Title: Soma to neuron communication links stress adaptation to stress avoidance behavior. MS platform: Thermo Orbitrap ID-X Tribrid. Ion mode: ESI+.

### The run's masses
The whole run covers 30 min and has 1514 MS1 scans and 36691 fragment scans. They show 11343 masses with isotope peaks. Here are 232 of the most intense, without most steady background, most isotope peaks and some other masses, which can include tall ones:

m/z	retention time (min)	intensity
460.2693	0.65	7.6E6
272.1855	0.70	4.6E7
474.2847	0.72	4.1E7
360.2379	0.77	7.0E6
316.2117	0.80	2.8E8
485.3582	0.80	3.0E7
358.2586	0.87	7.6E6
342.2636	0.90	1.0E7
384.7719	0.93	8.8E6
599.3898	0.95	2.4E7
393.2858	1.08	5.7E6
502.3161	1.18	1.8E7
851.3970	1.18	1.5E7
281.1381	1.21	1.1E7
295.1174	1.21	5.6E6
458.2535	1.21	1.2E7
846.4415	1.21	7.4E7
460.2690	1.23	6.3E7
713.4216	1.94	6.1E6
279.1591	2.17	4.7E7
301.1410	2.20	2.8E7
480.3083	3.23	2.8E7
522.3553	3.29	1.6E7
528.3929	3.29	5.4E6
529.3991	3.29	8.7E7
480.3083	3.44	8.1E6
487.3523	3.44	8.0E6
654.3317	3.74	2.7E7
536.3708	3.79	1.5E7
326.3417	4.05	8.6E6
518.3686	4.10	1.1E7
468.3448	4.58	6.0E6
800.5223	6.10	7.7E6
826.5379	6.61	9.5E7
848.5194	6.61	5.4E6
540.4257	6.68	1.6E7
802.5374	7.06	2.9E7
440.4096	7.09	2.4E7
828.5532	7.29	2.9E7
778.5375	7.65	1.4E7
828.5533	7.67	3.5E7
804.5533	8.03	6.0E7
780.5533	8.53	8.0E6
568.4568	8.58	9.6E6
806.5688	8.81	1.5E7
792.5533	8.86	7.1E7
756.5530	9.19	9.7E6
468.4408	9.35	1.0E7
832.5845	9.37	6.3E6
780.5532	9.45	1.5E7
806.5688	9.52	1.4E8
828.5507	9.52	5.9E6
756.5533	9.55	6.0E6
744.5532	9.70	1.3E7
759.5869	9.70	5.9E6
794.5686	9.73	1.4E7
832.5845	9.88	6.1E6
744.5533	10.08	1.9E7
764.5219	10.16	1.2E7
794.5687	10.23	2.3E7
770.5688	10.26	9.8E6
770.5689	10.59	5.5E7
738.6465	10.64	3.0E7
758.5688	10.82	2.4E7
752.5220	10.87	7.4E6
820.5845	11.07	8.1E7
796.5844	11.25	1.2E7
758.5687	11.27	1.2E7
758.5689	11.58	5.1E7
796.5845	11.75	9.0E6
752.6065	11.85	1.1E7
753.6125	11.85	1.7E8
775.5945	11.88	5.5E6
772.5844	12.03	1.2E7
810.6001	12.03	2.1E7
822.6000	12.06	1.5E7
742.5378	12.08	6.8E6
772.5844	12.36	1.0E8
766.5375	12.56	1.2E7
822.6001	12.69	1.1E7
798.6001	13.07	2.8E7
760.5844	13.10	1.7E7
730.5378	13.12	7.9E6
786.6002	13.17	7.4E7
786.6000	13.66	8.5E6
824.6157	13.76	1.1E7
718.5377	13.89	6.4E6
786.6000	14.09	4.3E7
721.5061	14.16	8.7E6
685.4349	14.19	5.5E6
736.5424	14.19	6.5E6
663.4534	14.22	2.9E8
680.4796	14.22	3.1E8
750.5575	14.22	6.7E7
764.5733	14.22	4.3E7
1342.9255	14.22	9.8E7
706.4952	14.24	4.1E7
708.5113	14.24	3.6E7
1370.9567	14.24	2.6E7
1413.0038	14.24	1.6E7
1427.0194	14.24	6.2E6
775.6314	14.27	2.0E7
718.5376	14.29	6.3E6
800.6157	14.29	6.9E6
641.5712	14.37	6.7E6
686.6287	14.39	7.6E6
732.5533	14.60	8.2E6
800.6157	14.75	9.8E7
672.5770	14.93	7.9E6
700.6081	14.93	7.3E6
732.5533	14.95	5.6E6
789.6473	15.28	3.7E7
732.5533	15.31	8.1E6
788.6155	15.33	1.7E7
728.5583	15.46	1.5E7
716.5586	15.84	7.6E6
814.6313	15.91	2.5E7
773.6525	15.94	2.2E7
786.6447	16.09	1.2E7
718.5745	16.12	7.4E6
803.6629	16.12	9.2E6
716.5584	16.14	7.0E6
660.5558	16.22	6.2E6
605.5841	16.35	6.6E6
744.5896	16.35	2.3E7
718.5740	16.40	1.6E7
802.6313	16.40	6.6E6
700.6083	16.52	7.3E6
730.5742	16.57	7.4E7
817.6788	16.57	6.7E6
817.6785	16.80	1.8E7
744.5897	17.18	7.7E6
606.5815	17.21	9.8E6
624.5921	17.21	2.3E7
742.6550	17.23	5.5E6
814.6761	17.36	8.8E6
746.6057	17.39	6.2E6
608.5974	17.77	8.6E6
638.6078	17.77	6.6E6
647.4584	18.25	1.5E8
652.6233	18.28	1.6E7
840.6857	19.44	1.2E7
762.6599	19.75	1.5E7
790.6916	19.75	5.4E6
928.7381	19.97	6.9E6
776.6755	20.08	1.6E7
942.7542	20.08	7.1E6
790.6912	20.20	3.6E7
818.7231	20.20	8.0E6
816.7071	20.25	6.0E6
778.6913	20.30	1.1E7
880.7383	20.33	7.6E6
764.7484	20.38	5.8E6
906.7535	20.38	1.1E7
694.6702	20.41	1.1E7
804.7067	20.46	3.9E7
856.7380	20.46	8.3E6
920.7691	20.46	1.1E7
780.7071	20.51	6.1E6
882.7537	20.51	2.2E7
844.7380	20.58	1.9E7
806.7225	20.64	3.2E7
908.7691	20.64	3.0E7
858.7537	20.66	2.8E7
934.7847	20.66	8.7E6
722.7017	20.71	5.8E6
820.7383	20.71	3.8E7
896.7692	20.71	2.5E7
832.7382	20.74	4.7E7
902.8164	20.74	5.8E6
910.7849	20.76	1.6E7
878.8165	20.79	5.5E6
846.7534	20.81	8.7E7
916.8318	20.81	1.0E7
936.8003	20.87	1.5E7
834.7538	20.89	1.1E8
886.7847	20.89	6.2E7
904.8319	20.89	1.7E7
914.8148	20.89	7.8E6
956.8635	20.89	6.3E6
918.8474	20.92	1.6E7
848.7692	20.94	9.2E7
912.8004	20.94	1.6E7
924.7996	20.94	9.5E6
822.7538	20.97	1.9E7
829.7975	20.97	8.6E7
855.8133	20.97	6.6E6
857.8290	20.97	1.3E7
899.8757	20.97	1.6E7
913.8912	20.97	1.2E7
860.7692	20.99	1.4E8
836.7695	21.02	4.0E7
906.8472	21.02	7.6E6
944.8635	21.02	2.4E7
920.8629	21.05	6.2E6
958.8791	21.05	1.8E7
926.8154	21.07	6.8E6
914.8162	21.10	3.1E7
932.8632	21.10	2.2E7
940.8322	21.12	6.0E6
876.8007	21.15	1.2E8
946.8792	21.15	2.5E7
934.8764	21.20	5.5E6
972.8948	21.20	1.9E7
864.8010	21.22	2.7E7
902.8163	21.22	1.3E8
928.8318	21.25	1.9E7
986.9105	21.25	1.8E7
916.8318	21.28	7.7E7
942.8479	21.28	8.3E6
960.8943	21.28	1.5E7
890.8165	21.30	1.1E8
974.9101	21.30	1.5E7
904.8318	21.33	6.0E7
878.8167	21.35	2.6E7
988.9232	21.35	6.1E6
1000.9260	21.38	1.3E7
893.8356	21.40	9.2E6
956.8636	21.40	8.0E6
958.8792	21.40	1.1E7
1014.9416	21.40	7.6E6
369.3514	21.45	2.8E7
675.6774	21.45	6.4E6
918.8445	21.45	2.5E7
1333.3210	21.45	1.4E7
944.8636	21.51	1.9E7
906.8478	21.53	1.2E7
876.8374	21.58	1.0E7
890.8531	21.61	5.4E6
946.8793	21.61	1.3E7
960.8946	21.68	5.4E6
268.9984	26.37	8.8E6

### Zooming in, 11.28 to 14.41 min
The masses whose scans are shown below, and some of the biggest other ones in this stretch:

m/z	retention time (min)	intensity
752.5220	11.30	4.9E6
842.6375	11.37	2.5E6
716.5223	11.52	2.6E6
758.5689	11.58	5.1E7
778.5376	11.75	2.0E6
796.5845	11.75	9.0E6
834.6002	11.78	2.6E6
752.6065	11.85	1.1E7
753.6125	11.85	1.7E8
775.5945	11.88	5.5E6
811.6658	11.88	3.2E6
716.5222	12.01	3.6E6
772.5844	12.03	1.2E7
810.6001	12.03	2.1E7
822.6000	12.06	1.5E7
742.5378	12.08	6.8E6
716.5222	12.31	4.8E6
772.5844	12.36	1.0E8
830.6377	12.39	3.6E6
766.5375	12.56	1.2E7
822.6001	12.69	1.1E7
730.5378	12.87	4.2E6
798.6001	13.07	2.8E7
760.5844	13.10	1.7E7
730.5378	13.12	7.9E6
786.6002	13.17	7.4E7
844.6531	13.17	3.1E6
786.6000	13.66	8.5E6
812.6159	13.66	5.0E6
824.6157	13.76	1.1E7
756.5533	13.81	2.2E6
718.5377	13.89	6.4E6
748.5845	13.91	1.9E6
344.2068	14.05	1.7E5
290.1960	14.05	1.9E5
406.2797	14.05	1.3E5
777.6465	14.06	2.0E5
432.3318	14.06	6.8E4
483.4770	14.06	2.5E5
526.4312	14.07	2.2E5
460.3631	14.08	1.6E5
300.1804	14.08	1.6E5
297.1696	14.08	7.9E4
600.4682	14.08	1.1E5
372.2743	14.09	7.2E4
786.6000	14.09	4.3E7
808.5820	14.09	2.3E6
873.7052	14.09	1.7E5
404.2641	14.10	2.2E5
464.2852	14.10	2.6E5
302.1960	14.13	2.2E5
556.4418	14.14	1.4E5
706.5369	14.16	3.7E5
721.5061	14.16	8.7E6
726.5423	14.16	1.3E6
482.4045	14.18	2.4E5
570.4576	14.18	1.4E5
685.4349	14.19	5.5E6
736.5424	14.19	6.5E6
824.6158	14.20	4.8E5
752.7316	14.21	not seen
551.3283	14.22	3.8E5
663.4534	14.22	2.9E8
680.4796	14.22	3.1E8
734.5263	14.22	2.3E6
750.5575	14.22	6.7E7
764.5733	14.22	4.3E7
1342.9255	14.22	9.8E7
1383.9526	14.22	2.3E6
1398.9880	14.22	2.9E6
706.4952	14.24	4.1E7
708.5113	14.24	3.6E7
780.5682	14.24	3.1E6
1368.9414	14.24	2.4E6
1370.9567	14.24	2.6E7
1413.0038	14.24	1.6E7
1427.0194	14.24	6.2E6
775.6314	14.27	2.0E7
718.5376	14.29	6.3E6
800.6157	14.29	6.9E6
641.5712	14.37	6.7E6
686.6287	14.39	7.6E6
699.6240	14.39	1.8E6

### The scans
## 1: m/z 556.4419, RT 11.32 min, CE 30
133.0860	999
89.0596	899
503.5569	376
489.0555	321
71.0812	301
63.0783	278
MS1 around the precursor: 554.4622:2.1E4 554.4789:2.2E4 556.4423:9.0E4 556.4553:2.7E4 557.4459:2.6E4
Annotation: Ion C28H62NO9+, likely [M+NH4]+ of C28H58O9; structure open. Class: Organooxygen compounds.
Candidates for C28H58O9 [M+NH4]+, with the chance of each:
- Octaethylene glycol monododecyl ether, CCCCCCCCCCCCOCCOCCOCCOCCOCCOCCOCCOCCO, p=49%
- CCCCCCCOCCOCCOCCOCCOCCOCCOCCOCCOCCCCC, p=10%
- CCCCCCOCCOCCOCCOCCOCCOCCOCCOCCOCCCCCC, p=4%
- other, p=37%
Fragment ions:
- 89.0596 = C4H9O2+
- 133.0860 = C6H13O3+

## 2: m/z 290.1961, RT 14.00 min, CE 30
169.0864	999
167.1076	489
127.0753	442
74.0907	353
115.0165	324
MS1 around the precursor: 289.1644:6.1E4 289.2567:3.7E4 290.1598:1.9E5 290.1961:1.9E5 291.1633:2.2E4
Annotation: Tentative composition C14H28NO5+. The call may need more than this one scan. Some main peaks are unassigned, so the spectrum may be mixed. The spectrum may be mixed.

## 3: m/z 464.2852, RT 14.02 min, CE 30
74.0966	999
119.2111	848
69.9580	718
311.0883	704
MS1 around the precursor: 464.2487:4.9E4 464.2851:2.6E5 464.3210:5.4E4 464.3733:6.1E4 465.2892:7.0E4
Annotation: Tentative composition C22H42NO9+. This ion alone may not settle the call. Some main peaks are unassigned, so the spectrum may be mixed.

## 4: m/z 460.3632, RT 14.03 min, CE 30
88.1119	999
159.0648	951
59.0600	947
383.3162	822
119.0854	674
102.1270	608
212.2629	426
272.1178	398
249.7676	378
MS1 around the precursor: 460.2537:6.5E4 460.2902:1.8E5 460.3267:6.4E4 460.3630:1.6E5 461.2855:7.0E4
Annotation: Tentative composition C25H50NO6+. The spectrum may be mixed.
Fragment ions:
- 119.0854 = C9H11+
- 159.0648 = C7H11O4+

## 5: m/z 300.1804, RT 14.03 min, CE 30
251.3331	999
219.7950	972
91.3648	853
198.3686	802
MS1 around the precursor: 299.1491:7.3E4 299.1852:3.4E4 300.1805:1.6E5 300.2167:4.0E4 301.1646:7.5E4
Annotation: Tentative composition C15H26NO5+. This ion alone may not settle the call. Some main peaks are unassigned, so the spectrum may be mixed.

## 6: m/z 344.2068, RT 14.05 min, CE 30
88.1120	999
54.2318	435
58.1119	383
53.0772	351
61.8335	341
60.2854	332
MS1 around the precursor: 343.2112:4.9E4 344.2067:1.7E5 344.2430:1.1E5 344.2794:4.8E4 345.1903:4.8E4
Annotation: Tentative composition C17H30NO6+. This ion alone may not settle the call. Some main peaks are unassigned, so the spectrum may be mixed. The spectrum may be mixed.

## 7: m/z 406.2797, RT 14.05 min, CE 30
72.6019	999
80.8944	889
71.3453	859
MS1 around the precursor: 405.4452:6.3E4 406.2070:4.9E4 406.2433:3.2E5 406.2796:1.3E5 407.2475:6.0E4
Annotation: Tentative composition C20H40NO7+. A better scan would help confirm this. Some main peaks are unassigned, so the spectrum may be mixed. The spectrum may be mixed.

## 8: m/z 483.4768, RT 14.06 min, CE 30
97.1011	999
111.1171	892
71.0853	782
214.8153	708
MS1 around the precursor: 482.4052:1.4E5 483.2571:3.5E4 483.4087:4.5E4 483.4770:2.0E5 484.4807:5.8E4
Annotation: Tentative composition C31H63O3+.
Candidates for C31H62O3 [M+H]+, with the chance of each:
- methyl (5S)-5-hydroxytriacontanoate, CCCCCCCCCCCCCCCCCCCCCCCCCC(O)CCCC(=O)OC, p=18%
- CCCCCCCCCCCCCCCCCCCCCCCCCCCC(O)CC(=O)OC, p=6%
- methyl (5R)-5-methoxynonacosanoate, CCCCCCCCCCCCCCCCCCCCCCCCC(CCCC(=O)OC)OC, p=5%
- omega-hydroxyhentriacontanoic acid, O=C(O)CCCCCCCCCCCCCCCCCCCCCCCCCCCCCCO, p=4%
- 3-hydroxy-2,4-dimethylheptacosyl acetate, CCCCCCCCCCCCCCCCCCCCCCCC(C)C(O)C(C)COC(C)=O, p=3%
- other, p=64%
Fragment ions:
- 71.0853 = C5H11+
- 97.1011 = C7H13+
- 111.1171 = C8H15+

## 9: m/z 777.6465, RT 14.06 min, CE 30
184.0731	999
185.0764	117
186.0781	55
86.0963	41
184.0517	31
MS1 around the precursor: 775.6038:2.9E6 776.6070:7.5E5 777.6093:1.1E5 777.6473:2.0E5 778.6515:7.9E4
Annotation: Likely the lipid PC O-35:1 (C43H86NO7P, [M+NH4]+).
Fragment ions:
- 86.0963 = C5H12N+
- 184.0731 = C5H15NO4P+

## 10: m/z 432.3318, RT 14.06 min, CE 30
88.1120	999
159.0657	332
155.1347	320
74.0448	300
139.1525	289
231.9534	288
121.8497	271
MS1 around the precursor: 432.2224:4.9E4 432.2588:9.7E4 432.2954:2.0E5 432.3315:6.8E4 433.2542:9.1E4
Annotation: Tentative composition C23H46NO6+. A better scan would help confirm this. Some main peaks are unassigned, so the spectrum may be mixed. The spectrum may be mixed.

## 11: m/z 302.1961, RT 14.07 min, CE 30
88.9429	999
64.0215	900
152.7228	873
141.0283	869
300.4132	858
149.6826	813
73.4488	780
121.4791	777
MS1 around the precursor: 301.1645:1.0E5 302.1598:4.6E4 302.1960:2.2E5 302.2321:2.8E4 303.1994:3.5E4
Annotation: Tentative composition C15H28NO5+. A better scan would help confirm this. Some main peaks are unassigned, so the spectrum may be mixed.

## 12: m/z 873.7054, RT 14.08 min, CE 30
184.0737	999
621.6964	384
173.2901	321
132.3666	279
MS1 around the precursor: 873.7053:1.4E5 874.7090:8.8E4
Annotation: Tentative composition C49H98N2O8P+.
Fragment ions:
- 184.0737 = C5H15NO4P+

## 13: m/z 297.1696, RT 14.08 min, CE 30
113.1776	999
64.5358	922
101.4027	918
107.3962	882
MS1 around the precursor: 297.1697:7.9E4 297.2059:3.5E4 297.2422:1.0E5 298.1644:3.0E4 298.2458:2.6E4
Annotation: Tentative composition C16H25O5+. This ion alone may not settle the call. Some main peaks are unassigned, so the spectrum may be mixed. The spectrum may be mixed.

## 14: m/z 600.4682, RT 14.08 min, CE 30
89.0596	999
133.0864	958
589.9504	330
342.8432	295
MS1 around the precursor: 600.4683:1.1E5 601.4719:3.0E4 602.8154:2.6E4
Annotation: Likely Polidocanol, CCCCCCCCCCCCOCCOCCOCCOCCOCCOCCOCCOCCOCCO or a close isomer (C30H62O10, [M+NH4]+). Class: Organooxygen compounds.
Candidates for C30H62O10 [M+NH4]+, with the chance of each:
- Polidocanol, CCCCCCCCCCCCOCCOCCOCCOCCOCCOCCOCCOCCOCCO, p=32%
- CCCCCCOCCOCCOCCOCCOCCOCCOCCOCCOCCOCCCCCC, p=6%
- CCCCCCCOCCOCCOCCOCCOCCOCCOCCOCCOCCOCCCCC, p=5%
- other, p=57%
Fragment ions:
- 89.0596 = C4H9O2+
- 133.0864 = C6H13O3+

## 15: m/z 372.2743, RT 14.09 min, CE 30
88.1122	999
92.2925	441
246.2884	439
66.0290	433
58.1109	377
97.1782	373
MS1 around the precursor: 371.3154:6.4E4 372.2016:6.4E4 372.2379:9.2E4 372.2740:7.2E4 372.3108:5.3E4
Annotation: Tentative composition C20H38NO5+. Some main peaks are unassigned, so the spectrum may be mixed. The spectrum may be mixed.

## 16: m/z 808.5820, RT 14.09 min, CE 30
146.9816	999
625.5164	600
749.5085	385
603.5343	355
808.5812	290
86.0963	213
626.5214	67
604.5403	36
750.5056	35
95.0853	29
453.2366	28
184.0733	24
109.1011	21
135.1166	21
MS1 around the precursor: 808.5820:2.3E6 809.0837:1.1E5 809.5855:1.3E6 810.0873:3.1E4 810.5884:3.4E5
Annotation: The ion is C44H84NNaO8P+. Class: Glycerophospholipids.
Fragment ions:
- 86.0963 = C5H12N+
- 146.9816 = C2H5NaO4P+
- 603.5343 = C39H71O4+
- 749.5085 = C41H75NaO8P+ (loss of C3H9N)
- 808.5812 = precursor

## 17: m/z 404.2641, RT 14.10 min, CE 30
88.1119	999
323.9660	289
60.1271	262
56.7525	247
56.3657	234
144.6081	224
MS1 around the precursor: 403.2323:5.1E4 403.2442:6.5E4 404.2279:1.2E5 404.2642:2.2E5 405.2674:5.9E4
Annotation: Tentative composition C20H38NO7+. This ion alone may not settle the call. Some main peaks are unassigned, so the spectrum may be mixed.

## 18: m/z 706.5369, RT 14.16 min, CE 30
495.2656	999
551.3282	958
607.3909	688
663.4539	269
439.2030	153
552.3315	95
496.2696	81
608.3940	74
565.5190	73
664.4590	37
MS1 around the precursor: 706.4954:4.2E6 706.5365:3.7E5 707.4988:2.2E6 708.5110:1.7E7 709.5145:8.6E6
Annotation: Tentative composition C38H77NO8P+. Some main peaks are unassigned, so the spectrum may be mixed. The spectrum may be mixed.

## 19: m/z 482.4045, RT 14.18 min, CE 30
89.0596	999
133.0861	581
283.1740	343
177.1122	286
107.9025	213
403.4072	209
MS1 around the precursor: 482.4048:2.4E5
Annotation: Ion C25H56NO7+, likely [M+NH4]+ of C25H52O7; structure open. Class: Organooxygen compounds.
Candidates for C25H52O7 [M+NH4]+, with the chance of each:
- CCCCCCCCCCCCCOCCOCCOCCOCCOCCOCCO, p=28%
- CCCCCCCCCCCC(C)OCCOCCOCCOCCOCCOCCO (in silico), p=6%
- other, p=66%
Fragment ions:
- 283.1740 = C12H27O7+

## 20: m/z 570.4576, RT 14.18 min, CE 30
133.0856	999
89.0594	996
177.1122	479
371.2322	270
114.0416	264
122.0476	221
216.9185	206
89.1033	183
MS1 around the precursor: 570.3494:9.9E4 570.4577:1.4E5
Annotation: Ion C29H64NO9+, likely [M+NH4]+ of C29H60O9; structure open. Class: Organooxygen compounds.
Candidates for C29H60O9 [M+NH4]+, with the chance of each:
- CCCCCCCCCCCC(C)OCCOCCOCCOCCOCCOCCOCCOCCO, p=26%
- CCCCCCCCCCCCCOCCOCCOCCOCCOCCOCCOCCOCCO, p=14%
- CCCCCCCCCCC(CC)OCCOCCOCCOCCOCCOCCOCCOCCO (in silico), p=4%
- CCCCCCC(CCCCCC)OCCOCCOCCOCCOCCOCCOCCOCCO (in silico), p=3%
- other, p=53%
Fragment ions:
- 89.0594 = C4H9O2+
- 133.0856 = C6H13O3+
- 177.1122 = C8H17O4+

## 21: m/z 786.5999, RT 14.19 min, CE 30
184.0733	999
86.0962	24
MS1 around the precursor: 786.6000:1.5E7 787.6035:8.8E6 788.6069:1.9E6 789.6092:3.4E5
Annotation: The ion is C44H85NO8P+. Class: Glycerophospholipids.
Fragment ions:
- 184.0733 = C5H15NO4P+

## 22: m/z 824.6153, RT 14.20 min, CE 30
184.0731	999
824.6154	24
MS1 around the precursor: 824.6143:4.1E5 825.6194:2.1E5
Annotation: Ion C47H87NO8P+, likely [M+H]+ of C47H86NO8P; structure open. Class: Glycerophospholipids.
Fragment ions:
- 184.0731 = C5H15NO4P+
- 824.6154 = precursor

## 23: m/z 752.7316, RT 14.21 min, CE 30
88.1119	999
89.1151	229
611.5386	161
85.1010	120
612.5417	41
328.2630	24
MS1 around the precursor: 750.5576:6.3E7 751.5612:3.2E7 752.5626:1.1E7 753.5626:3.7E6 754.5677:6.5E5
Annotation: By mass alone: 88.1119 C5H14N+, 85.1010 C6H13+.

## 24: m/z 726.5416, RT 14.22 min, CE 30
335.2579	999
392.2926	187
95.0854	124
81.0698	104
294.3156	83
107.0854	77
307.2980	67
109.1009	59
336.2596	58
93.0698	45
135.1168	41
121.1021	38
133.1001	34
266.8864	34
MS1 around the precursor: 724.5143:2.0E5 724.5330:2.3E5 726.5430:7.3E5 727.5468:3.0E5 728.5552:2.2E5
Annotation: The ion is C41H77NO7P+. Class: Glycerophospholipids.
Fragment ions:
- 81.0698 = C6H9+
- 93.0698 = C7H9+
- 95.0854 = C7H11+
- 107.0854 = C8H11+
- 109.1009 = C8H13+
- 135.1168 = C10H15+
- 294.3156 = C20H40N+
- 335.2579 = C21H35O3+
- 392.2926 = C20H43NO4P+

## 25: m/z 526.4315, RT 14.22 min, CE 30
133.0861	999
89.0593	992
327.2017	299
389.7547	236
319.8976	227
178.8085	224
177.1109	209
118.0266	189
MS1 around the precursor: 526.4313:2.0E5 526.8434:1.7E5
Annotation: Ion C27H60NO8+, likely [M+NH4]+ of C27H56O8; structure open. Class: Organooxygen compounds.
Candidates for C27H56O8 [M+NH4]+, with the chance of each:
- CCCCCCCCCCCCCOCCOCCOCCOCCOCCOCCOCCO, p=19%
- CCCCCCCCCCCC(C)OCCOCCOCCOCCOCCOCCOCCO (in silico), p=10%
- other, p=71%
Fragment ions:
- 327.2017 = C14H31O8+

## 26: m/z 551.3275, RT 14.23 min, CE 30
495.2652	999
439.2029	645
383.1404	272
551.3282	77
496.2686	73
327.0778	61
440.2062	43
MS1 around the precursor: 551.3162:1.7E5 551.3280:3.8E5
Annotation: Tentatively bis(2,4-ditert-butylphenyl) phenyl phosphate, CC(C)(C)c1ccc(OP(=O)(Oc2ccccc2)Oc2ccc(C(C)(C)C)cc2C(C)(C)C)c(C(C)(C)C)c1 (C34H47O4P, [M+H]+). Class: Organic phosphoric acids and derivatives.
Candidates for C34H47O4P [M+H]+, with the chance of each:
- bis(2,4-ditert-butylphenyl) phenyl phosphate, CC(C)(C)c1ccc(OP(=O)(Oc2ccccc2)Oc2ccc(C(C)(C)C)cc2C(C)(C)C)c(C(C)(C)C)c1, p=55%
- other, p=45%
Fragment ions:
- 327.0778 = C18H16O4P+
- 383.1404 = C22H24O4P+
- 439.2029 = C26H32O4P+
- 495.2652 = C30H40O4P+ (loss of C4H8)
- 551.3282 = precursor

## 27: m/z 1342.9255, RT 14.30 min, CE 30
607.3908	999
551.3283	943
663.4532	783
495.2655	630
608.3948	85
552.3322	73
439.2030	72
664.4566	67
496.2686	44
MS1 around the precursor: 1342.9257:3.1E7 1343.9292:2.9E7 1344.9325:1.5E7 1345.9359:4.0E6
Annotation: Tentative composition C84H130NO8P2+. This ion alone may not settle the call. Some main peaks are unassigned, so the spectrum may be mixed.

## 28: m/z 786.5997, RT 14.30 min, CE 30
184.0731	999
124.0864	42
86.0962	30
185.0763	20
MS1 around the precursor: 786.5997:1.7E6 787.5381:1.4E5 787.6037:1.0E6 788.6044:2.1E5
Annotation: Lipid: PC 36:2 (C44H84NO8P, [M+H]+).
Fragment ions:
- 184.0731 = C5H15NO4P+

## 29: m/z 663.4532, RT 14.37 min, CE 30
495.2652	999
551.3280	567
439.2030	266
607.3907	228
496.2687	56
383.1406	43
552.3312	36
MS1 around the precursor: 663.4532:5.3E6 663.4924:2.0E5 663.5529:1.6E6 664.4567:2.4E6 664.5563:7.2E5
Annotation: Neutral formula C42H63O4P ([M+H]+); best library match Tris(2,4-di-tert-butylphenyl)phosphate, SMILES CC(C)(C)c1ccc(OP(=O)(Oc2ccc(C(C)(C)C)cc2C(C)(C)C)Oc2ccc(C(C)(C)C)cc2C(C)(C)C)c(C(C)(C)C)c1. Belongs to Organic phosphoric acids and derivatives.
Fragment ions:
- 383.1406 = C22H24O4P+
- 439.2030 = C26H32O4P+
- 495.2652 = C30H40O4P+
- 551.3280 = C34H48O4P+
- 607.3907 = C38H56O4P+ (loss of C4H8)

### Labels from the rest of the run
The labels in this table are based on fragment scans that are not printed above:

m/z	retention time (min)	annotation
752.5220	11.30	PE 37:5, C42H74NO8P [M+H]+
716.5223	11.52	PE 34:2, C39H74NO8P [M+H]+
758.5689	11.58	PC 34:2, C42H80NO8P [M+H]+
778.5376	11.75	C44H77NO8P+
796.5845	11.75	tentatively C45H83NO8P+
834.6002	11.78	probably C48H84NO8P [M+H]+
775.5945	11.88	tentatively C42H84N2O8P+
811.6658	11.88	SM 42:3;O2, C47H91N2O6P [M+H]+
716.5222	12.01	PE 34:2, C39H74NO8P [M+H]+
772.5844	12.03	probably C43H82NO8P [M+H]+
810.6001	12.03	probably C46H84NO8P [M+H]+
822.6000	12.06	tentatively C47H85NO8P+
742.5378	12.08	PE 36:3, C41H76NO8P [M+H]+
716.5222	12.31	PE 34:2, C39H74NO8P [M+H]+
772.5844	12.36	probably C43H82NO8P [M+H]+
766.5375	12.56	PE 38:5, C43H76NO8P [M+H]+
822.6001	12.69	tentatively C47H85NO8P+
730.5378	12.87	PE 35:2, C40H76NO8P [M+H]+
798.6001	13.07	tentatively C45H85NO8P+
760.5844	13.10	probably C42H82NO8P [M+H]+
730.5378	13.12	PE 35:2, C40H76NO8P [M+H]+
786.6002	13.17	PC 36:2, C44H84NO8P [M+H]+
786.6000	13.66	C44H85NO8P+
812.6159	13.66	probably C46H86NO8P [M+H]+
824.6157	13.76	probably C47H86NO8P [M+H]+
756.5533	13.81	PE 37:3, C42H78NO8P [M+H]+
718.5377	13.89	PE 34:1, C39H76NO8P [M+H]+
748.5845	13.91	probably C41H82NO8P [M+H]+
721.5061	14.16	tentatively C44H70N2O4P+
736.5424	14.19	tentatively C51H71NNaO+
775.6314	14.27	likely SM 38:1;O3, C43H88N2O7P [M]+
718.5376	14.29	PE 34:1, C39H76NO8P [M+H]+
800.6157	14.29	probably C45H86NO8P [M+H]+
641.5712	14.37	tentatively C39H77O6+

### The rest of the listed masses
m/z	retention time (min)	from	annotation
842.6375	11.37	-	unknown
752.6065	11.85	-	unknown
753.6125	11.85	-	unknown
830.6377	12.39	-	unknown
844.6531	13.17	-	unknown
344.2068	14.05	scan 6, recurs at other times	tentatively C17H30NO6+ (the spectrum may be mixed) (perhaps background, or a peak's tail)
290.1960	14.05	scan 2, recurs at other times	tentatively C14H28NO5+ (the spectrum may be mixed) (perhaps background, or a peak's tail)
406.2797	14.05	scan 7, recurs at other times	tentatively C20H40NO7+ (the spectrum may be mixed) (perhaps background, or a peak's tail)
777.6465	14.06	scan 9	likely PC O-35:1, C43H86NO7P [M+NH4]+
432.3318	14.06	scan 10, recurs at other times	tentatively C23H46NO6+ (the spectrum may be mixed) (perhaps background, or a peak's tail)
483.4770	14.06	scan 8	tentatively C31H63O3+
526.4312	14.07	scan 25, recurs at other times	probably C27H56O8 [M+NH4]+ (perhaps background, or a peak's tail)
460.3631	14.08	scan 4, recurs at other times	tentatively C25H50NO6+ (the spectrum may be mixed) (perhaps background, or a peak's tail)
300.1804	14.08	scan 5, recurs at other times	tentatively C15H26NO5+ (the spectrum may be mixed) (perhaps background, or a peak's tail)
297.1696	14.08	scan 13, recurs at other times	tentatively C16H25O5+ (the spectrum may be mixed) (perhaps background, or a peak's tail)
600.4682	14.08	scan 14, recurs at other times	likely Polidocanol or an isomer, C30H62O10 [M+NH4]+, usually a lab contaminant (perhaps background, or a peak's tail)
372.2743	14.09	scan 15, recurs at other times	tentatively C20H38NO5+ (the spectrum may be mixed) (perhaps background, or a peak's tail)
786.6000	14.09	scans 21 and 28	PC 36:2, C44H84NO8P [M+H]+
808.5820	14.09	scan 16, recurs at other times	C44H84NNaO8P+ (perhaps background, or a peak's tail)
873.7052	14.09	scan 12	tentatively C49H98N2O8P+
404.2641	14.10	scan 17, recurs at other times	tentatively C20H38NO7+ (the spectrum may be mixed) (perhaps background, or a peak's tail)
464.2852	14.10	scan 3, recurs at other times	tentatively C22H42NO9+ (the spectrum may be mixed) (perhaps background, or a peak's tail)
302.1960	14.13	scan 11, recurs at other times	tentatively C15H28NO5+ (the spectrum may be mixed) (perhaps background, or a peak's tail)
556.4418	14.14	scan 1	probably C28H58O9 [M+NH4]+
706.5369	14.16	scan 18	tentatively C38H77NO8P+ (the spectrum may be mixed)
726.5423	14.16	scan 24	C41H77NO7P+
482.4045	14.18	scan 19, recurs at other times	probably C25H52O7 [M+NH4]+ (perhaps background, or a peak's tail)
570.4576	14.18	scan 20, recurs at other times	probably C29H60O9 [M+NH4]+ (perhaps background, or a peak's tail)
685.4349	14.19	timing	probably [M+Na]+ of the molecule that gives 663.4534 (putatively Tris(2,4-di-tert-butylphenyl)phosphate), usually a lab contaminant
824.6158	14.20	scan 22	probably C47H86NO8P [M+H]+
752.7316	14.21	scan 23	unknown
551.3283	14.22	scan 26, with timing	tentatively bis(2,4-ditert-butylphenyl) phenyl phosphate, C34H47O4P [M+H]+, usually a lab contaminant, though it may just be an in-source fragment of the molecule that gives 663.4534 (putatively Tris(2,4-di-tert-butylphenyl)phosphate), usually a lab contaminant
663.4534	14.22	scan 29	putatively Tris(2,4-di-tert-butylphenyl)phosphate, C42H63O4P [M+H]+, usually a lab contaminant
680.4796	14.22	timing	probably [M+NH4]+ of the molecule that gives 663.4534 (putatively Tris(2,4-di-tert-butylphenyl)phosphate), usually a lab contaminant
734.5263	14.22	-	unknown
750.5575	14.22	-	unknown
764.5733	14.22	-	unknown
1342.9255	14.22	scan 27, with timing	probably [2M+NH4]+ of the molecule that gives 663.4534 (putatively Tris(2,4-di-tert-butylphenyl)phosphate), usually a lab contaminant
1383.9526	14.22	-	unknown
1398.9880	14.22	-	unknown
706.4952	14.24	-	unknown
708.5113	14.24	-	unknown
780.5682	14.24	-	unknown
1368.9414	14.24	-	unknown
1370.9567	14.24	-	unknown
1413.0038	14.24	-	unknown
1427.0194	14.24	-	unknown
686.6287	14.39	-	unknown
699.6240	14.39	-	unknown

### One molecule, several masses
- At 14.22 min, 4 masses probably come from one molecule, putatively Tris(2,4-di-tert-butylphenyl)phosphate (C42H63O4P), usually a lab contaminant: 663.4534 [M+H]+, 685.4349 [M+Na]+, 680.4796 [M+NH4]+ and 1342.9255 [2M+NH4]+.